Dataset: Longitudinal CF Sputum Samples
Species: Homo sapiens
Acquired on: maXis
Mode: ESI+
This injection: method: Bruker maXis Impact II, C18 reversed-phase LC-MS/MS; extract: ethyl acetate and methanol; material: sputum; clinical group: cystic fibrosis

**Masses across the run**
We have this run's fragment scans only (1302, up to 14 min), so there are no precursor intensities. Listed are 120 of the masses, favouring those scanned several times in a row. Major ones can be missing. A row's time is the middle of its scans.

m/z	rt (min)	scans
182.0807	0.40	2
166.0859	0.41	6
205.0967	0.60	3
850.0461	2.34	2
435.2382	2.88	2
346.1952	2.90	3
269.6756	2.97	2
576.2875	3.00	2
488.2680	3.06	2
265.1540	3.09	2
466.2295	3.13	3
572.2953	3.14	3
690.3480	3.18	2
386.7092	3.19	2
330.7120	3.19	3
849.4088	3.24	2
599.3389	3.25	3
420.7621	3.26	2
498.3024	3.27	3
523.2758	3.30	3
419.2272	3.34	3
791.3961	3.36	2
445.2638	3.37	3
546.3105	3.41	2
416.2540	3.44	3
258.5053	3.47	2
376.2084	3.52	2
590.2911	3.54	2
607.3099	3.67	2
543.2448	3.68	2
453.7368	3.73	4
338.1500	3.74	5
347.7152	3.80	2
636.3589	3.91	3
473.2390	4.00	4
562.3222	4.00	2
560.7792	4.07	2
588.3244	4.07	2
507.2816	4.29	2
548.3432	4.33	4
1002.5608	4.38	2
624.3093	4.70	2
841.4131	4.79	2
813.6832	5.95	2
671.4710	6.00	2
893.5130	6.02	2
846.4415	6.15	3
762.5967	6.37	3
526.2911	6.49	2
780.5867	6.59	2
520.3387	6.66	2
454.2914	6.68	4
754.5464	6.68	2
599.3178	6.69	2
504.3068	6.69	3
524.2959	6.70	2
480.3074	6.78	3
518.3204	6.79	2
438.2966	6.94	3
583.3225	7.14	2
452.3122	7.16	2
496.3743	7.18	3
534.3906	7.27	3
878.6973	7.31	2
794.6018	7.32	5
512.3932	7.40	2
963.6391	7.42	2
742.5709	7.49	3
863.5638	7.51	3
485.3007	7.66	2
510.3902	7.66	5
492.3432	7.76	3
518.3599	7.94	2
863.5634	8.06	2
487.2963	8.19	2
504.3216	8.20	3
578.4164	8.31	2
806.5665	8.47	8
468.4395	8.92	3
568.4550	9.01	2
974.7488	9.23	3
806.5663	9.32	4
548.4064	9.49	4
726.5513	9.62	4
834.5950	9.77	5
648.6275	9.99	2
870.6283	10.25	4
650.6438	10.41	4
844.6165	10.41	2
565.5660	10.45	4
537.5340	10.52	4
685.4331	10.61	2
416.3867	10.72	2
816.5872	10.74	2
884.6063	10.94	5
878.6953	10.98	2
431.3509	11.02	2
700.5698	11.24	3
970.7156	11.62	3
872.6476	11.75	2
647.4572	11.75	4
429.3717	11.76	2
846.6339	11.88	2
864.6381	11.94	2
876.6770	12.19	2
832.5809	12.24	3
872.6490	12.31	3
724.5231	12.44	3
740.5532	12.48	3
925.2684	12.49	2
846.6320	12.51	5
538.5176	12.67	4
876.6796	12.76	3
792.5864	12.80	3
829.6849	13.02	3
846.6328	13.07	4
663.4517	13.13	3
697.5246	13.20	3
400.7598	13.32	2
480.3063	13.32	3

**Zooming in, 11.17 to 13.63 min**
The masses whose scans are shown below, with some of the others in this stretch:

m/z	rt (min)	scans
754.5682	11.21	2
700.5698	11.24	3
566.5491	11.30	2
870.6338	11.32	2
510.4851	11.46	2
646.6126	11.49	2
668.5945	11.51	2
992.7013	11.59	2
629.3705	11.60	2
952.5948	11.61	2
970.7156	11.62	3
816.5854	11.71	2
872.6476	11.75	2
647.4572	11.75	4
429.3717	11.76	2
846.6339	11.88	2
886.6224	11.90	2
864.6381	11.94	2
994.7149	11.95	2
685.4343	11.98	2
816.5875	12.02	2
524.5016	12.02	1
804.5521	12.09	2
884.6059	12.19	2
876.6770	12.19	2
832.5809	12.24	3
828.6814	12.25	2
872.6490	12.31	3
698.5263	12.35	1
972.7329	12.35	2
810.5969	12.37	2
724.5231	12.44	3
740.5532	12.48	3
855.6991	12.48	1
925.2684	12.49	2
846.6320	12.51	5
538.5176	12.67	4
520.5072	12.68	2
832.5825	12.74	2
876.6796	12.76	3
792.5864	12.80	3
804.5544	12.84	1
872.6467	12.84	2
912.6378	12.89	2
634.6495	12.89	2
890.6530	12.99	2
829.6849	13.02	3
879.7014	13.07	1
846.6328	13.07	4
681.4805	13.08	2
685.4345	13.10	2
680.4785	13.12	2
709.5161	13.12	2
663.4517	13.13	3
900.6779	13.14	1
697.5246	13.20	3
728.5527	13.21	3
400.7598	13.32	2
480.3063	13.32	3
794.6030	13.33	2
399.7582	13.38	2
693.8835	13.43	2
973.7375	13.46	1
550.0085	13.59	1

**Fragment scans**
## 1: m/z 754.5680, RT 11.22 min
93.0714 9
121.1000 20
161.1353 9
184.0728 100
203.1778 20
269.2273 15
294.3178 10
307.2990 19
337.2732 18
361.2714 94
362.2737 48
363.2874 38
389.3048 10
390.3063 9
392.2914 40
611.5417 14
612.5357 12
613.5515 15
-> Best ion formula, uncertain: C43H81NO7P+.
Peak formulas, by exact mass: 613.5515: C41H73O3+; 612.5357: C40H70NO3+; 392.2914: C20H43NO4P+; 389.3048: C25H41O3+; 363.2874: C23H39O3+; 361.2714: C23H37O3+; 337.2732: C21H37O3+; 307.2990: C21H39O+; 203.1778: C15H23+; 121.1000: C9H13+

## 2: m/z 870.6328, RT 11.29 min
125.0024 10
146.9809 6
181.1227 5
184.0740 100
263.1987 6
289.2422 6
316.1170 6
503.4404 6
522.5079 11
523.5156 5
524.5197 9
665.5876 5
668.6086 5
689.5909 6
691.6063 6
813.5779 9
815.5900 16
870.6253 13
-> Best ion formula, uncertain: C52H89NO7P+. This scan alone may not settle the call.

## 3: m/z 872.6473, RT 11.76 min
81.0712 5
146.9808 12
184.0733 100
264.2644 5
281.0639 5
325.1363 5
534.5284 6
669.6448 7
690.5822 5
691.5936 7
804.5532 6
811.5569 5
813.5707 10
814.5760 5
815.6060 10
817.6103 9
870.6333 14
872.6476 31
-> Composition C50H92NNaO7P+; not identified further. Another ion of the same compound would help confirm this.
Peak formulas, by exact mass: 872.6476: C50H92NNaO7P+ (precursor); 817.6103: C49H86O7P+; 264.2644: C16H35NNa+; 146.9808: C2H5NaO4P+

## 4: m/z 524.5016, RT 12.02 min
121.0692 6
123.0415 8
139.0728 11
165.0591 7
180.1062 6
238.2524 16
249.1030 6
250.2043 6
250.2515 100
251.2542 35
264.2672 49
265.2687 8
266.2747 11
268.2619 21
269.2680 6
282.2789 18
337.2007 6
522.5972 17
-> [M+H]+ of Cer 33:1;O2, C33H65NO3 (rule-based lipid annotation).
Peak formulas, by exact mass: 282.2789: C18H36NO+; 268.2619: C17H34NO+; 264.2672: C18H34N+; 250.2515: C17H32N+; 238.2524: C16H32N+

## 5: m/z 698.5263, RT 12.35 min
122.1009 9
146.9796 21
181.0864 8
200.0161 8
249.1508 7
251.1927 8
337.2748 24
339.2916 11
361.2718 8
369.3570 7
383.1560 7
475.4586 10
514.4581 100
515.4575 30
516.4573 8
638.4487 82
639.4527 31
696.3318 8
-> Tentatively the lipid SM 32:1;O2 (C37H75N2O6P, [M+Na]+). The selected precursor is its M+1 isotope peak.

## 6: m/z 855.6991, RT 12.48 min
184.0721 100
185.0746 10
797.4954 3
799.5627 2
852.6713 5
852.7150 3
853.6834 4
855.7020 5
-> Tentatively the lipid PC O-42:3 (C50H96NO7P, [M+H]+). The selected precursor is its M+1 isotope peak.

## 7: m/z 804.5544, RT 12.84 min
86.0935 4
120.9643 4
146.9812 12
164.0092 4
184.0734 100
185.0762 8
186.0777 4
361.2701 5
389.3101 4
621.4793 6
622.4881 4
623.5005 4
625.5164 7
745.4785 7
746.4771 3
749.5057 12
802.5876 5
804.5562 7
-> Ion C46H79NO8P+, likely [M+H]+ of C46H78NO8P; structure open. This scan alone may not settle the call.
Peak formulas, by exact mass: 804.5562: C46H79NO8P+ (precursor); 745.4785: C43H70O8P+ loss of C3H9N

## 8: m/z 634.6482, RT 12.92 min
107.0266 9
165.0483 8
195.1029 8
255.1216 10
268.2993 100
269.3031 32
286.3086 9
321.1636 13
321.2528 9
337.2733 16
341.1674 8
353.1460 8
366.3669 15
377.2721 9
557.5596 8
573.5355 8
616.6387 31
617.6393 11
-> Composition C42H84NO2+; not identified further.
Peak formulas, by exact mass: 616.6387: C42H82NO+ loss of H2O; 286.3086: C18H40NO+; 268.2993: C18H38N+
Possible structures for C42H83NO2 [M+H]+ (probability): 10% N-[(2S,3R)-3-hydroxyoctadecan-2-yl]tetracos-15-enamide, CCCCCCCCC=CCCCCCCCCCCCCCC(=O)NC(C)C(O)CCCCCCCCCCCCCCC; 5% N-[(E,2S,3R)-3-hydroxyoctadec-4-en-2-yl]tetracosanamide, CCCCCCCCCCCCCC=CC(O)C(C)NC(=O)CCCCCCCCCCCCCCCCCCCCCCC; 85% not listed

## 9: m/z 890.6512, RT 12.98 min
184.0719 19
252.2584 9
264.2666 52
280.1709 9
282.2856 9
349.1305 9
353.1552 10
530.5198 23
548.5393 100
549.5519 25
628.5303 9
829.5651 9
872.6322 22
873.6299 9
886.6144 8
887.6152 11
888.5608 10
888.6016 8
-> Likely the lipid Hex2Cer 36:1;O2 (C48H91NO13, [M+H]+).

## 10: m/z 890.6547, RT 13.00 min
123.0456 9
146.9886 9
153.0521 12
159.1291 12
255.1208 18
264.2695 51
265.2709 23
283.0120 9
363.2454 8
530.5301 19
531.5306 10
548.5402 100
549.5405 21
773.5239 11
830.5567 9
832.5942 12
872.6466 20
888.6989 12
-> Likely the lipid Hex2Cer 36:1;O2 (C48H91NO13, [M+H]+).

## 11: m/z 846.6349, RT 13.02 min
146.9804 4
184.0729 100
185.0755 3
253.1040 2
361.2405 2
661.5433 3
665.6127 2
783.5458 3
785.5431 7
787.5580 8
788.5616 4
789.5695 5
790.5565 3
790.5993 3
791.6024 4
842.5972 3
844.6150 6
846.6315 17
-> Tentatively the lipid PC O-42:7 (C50H88NO7P, [M+H]+). This scan alone may not settle the call.

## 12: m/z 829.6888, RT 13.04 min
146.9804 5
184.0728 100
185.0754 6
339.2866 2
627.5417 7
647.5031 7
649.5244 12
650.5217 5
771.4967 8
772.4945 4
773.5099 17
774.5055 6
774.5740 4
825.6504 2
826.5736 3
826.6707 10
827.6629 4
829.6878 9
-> Tentatively the lipid PC O-40:2 (C48H94NO7P, [M+H]+). The selected precursor is its M+1 isotope peak.

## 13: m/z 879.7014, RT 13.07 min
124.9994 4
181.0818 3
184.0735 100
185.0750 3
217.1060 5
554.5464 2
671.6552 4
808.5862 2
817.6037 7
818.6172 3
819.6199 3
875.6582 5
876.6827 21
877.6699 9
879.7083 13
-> Likely the lipid PC O-44:5 (C52H96NO7P, [M+H]+). The selected precursor is its M+1 isotope peak.

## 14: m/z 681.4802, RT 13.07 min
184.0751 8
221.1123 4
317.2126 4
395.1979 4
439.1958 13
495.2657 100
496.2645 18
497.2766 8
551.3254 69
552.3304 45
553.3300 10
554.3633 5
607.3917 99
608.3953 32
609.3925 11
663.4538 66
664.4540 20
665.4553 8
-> Likely Tris(2,4-di-tert-butylphenyl)phosphate, CC(C)(C)c1ccc(OP(=O)(Oc2ccc(C(C)(C)C)cc2C(C)(C)C)Oc2ccc(C(C)(C)C)cc2C(C)(C)C)c(C(C)(C)C)c1 (C42H63O4P, [M+NH4]+). The selected precursor is its M+1 isotope peak.

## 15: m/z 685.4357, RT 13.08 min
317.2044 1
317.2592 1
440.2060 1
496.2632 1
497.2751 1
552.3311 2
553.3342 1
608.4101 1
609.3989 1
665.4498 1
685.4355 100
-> Best ion formula, uncertain: C42H63NaO4P+. Another ion of the same compound would help confirm this.

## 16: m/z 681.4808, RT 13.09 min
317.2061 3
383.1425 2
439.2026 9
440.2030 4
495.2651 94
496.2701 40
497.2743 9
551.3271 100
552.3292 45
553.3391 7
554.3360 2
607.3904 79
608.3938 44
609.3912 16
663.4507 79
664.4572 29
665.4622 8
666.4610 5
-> Likely Tris(2,4-di-tert-butylphenyl)phosphate, CC(C)(C)c1ccc(OP(=O)(Oc2ccc(C(C)(C)C)cc2C(C)(C)C)Oc2ccc(C(C)(C)C)cc2C(C)(C)C)c(C(C)(C)C)c1 (C42H63O4P, [M+NH4]+). The selected precursor is its M+1 isotope peak.

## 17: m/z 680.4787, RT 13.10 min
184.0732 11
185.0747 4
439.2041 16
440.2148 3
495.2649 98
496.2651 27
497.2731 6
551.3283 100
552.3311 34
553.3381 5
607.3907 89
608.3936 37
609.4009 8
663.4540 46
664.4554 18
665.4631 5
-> [M+NH4]+ of C42H63O4P; best candidate, uncertain: Tris(2,4-di-tert-butylphenyl)phosphate, CC(C)(C)c1ccc(OP(=O)(Oc2ccc(C(C)(C)C)cc2C(C)(C)C)Oc2ccc(C(C)(C)C)cc2C(C)(C)C)c(C(C)(C)C)c1.
Peak formulas, by exact mass: 663.4540: C42H64O4P+ loss of NH3; 607.3907: C38H56O4P+ loss of C4H11N; 551.3283: C34H48O4P+; 495.2649: C30H40O4P+
Possible structures for C42H63O4P [M+NH4]+ (probability): 63% Tris(2,4-di-tert-butylphenyl)phosphate, CC(C)(C)c1ccc(OP(=O)(Oc2ccc(C(C)(C)C)cc2C(C)(C)C)Oc2ccc(C(C)(C)C)cc2C(C)(C)C)c(C(C)(C)C)c1; 37% not listed

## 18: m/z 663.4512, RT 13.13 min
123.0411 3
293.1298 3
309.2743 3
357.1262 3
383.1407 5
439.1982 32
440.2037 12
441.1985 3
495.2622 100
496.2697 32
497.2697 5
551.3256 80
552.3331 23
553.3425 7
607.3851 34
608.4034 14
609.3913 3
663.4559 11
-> Appears at about the same time as scan 17, and the two masses fit one molecule, C42H63O4P, as [M+NH4]+ there and [M+H]+ here. That would make the ion C42H64O4P+.

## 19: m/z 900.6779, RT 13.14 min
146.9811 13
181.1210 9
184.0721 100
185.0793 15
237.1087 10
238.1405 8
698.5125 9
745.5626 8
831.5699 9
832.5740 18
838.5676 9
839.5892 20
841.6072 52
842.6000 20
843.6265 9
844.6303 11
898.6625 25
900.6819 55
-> Best ion formula, uncertain: C52H96NNaO7P+. Another ion of the same compound would help confirm this.
Peak formulas, by exact mass: 900.6819: C52H96NNaO7P+ (precursor); 842.6000: C48H86NNaO7P+ loss of C4H10; 841.6072: C49H87NaO7P+ loss of C3H9N; 698.5125: C39H73NO7P+; 238.1405: C11H21NNaO3+; 237.1087: C11H18NaO4+; 185.0793: C9H13O4+; 181.1210: C11H17O2+; 146.9811: C2H5NaO4P+

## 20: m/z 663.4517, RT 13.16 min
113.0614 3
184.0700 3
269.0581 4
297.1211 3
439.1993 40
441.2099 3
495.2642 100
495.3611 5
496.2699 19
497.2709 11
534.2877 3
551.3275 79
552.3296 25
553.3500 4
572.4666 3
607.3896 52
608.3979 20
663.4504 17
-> Comes out with scan 17, and together they fit one molecule, C42H63O4P, as [M+NH4]+ there and [M+H]+ here. [M+H]+ of C42H63O4P; best candidate, uncertain: Tris(2,4-di-tert-butylphenyl)phosphate, CC(C)(C)c1ccc(OP(=O)(Oc2ccc(C(C)(C)C)cc2C(C)(C)C)Oc2ccc(C(C)(C)C)cc2C(C)(C)C)c(C(C)(C)C)c1. Class: Organic phosphoric acids and derivatives.
Peak formulas, by exact mass: 663.4504: C42H64O4P+ (precursor); 608.3979: C38H57O4P+•; 607.3896: C38H56O4P+ loss of C4H8; 551.3275: C34H48O4P+; 495.3611: C36H47O+; 495.2642: C30H40O4P+
Possible structures for C42H63O4P [M+H]+ (probability): 61% Tris(2,4-di-tert-butylphenyl)phosphate, CC(C)(C)c1ccc(OP(=O)(Oc2ccc(C(C)(C)C)cc2C(C)(C)C)Oc2ccc(C(C)(C)C)cc2C(C)(C)C)c(C(C)(C)C)c1; 39% not listed

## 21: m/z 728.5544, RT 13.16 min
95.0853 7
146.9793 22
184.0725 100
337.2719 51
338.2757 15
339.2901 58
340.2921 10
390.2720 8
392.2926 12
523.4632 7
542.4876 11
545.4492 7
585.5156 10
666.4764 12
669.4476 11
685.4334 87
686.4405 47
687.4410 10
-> Best ion formula, uncertain: C41H79NO7P+.
Peak formulas, by exact mass: 339.2901: C24H37N+•; 337.2719: C21H37O3+; 95.0853: C7H11+

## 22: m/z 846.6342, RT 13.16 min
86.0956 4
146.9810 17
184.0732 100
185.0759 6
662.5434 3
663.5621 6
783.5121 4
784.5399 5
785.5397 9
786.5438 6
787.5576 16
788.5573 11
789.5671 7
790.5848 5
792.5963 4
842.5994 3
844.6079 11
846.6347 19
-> Tentatively the lipid PC O-42:7 (C50H88NO7P, [M+H]+). This scan alone may not settle the call.
Peak formulas, by exact mass: 846.6347: C50H89NO7P+ (precursor); 788.5573: C46H79NO7P+ loss of C4H10

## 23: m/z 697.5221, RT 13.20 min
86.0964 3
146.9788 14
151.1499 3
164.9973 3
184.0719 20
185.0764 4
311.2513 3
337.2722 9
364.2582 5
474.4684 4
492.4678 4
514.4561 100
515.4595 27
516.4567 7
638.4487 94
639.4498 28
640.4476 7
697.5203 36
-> Ion C37H75N2NaO6P+, likely [M+Na]+ of C37H75N2O6P; structure open.
Peak formulas, by exact mass: 697.5203: C37H75N2NaO6P+ (precursor); 638.4487: C34H66NNaO6P+ loss of C3H9N; 514.4561: C32H61NNaO2+

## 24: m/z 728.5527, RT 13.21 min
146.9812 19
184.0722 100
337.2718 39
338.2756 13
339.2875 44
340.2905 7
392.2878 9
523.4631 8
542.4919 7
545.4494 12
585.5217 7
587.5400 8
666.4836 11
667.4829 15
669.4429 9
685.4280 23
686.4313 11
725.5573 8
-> Best ion formula, uncertain: C41H79NO7P+.
Peak formulas, by exact mass: 666.4836: C38H69NO6P+; 587.5400: C39H71O3+; 585.5217: C39H69O3+; 542.4919: C36H64NO2+; 339.2875: C21H39O3+; 337.2718: C21H37O3+

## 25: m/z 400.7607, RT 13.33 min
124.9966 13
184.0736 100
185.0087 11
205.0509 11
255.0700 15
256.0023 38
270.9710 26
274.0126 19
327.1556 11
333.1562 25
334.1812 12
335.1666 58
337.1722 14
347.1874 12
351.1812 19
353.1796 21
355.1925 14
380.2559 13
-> Formula: undetermined. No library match.

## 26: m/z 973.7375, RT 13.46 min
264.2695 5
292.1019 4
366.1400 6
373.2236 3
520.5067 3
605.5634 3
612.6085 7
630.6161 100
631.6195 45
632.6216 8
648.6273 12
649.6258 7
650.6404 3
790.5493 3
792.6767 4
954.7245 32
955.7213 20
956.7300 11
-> Likely the lipid Hex2Cer 42:2;O2 (C54H101NO13, [M+H]+). The selected precursor is its M+1 isotope peak.

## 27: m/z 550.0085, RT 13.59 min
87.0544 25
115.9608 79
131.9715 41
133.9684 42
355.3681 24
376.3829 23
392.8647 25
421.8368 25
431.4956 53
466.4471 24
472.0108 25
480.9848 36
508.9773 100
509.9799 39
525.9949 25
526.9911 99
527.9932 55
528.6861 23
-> Reads as inorganic or metal-containing ion. This scan alone may not settle the call.

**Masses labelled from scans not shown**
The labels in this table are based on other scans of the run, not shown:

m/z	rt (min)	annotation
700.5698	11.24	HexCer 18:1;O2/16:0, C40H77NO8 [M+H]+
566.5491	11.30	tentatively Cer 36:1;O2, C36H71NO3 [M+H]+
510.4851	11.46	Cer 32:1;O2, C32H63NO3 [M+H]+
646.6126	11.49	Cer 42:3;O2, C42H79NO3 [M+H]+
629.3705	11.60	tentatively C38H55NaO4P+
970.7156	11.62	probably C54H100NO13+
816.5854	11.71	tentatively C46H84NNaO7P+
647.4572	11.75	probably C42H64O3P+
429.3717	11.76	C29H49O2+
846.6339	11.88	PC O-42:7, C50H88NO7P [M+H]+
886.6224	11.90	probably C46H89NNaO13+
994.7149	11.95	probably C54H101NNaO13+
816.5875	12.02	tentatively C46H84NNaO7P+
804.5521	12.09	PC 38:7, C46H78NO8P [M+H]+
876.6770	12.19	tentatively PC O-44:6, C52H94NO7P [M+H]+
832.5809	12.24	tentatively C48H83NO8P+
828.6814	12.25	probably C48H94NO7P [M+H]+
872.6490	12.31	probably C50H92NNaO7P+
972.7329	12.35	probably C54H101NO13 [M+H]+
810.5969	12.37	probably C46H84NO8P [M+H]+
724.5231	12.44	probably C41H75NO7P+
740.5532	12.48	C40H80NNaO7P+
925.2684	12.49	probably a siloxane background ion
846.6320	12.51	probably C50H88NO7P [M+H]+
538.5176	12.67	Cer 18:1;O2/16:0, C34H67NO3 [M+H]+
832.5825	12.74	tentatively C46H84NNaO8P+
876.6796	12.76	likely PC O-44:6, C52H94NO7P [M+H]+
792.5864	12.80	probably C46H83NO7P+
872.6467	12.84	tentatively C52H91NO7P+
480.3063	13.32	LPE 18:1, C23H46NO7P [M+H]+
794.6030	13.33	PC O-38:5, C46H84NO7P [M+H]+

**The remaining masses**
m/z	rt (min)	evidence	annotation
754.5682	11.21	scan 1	tentatively C43H81NO7P+
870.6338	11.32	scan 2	tentatively C52H89NO7P+
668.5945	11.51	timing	probably [M+Na]+ of the molecule that gives 646.6126 (Cer 42:3;O2)
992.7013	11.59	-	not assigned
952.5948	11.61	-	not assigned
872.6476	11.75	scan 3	probably C50H92NNaO7P+
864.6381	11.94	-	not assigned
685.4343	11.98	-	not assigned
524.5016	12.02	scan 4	Cer 33:1;O2, C33H65NO3 [M+H]+
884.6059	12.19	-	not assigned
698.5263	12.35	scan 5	perhaps an isotope peak of C37H75N2NaO6P+
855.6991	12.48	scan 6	perhaps an isotope peak of C50H97NO7P+
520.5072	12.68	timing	probably [M+H-H2O]+ of the molecule that gives 538.5176 (Cer 18:1;O2/16:0)
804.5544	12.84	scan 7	probably C46H78NO8P [M+H]+
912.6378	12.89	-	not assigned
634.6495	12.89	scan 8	C42H84NO2+
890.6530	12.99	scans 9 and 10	likely Hex2Cer 36:1;O2, C48H91NO13 [M+H]+
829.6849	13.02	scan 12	perhaps an isotope peak of C48H95NO7P+
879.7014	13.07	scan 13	perhaps an isotope peak of C52H97NO7P+
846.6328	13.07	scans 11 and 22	tentatively PC O-42:7, C50H88NO7P [M+H]+
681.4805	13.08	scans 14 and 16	perhaps an isotope peak of C42H67NO4P+
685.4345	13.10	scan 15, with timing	probably [M+Na]+ of the molecule that gives 663.4517 (tentatively Tris(2,4-di-tert-butylphenyl)phosphate), usually a lab contaminant
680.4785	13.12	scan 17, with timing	probably [M+NH4]+ of the molecule that gives 663.4517 (tentatively Tris(2,4-di-tert-butylphenyl)phosphate), usually a lab contaminant
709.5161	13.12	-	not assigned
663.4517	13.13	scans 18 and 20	tentatively Tris(2,4-di-tert-butylphenyl)phosphate, C42H63O4P [M+H]+, usually a lab contaminant
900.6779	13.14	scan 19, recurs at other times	tentatively C52H96NNaO7P+ (perhaps background, or a peak's tail)
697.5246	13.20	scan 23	probably C37H75N2O6P [M+Na]+
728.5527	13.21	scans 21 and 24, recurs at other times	tentatively C41H79NO7P+ (perhaps background, or a peak's tail)
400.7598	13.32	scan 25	not assigned
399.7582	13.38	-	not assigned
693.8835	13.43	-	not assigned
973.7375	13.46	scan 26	perhaps an isotope peak of C54H102NO13+
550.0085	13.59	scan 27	probably an inorganic or metal-containing ion

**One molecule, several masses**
- At 11.49 min, 2 masses probably come from one molecule, Cer 42:3;O2 (C42H79NO3): 646.6126 [M+H]+ and 668.5945 [M+Na]+.
- At 12.67 min, 2 masses probably come from one molecule, Cer 18:1;O2/16:0 (C34H67NO3): 538.5176 [M+H]+ and 520.5072 [M+H-H2O]+.
- At 13.13 min, 3 masses probably come from one molecule, tentatively Tris(2,4-di-tert-butylphenyl)phosphate (C42H63O4P), usually a lab contaminant: 663.4517 [M+H]+, 685.4345 [M+Na]+ and 680.4785 [M+NH4]+.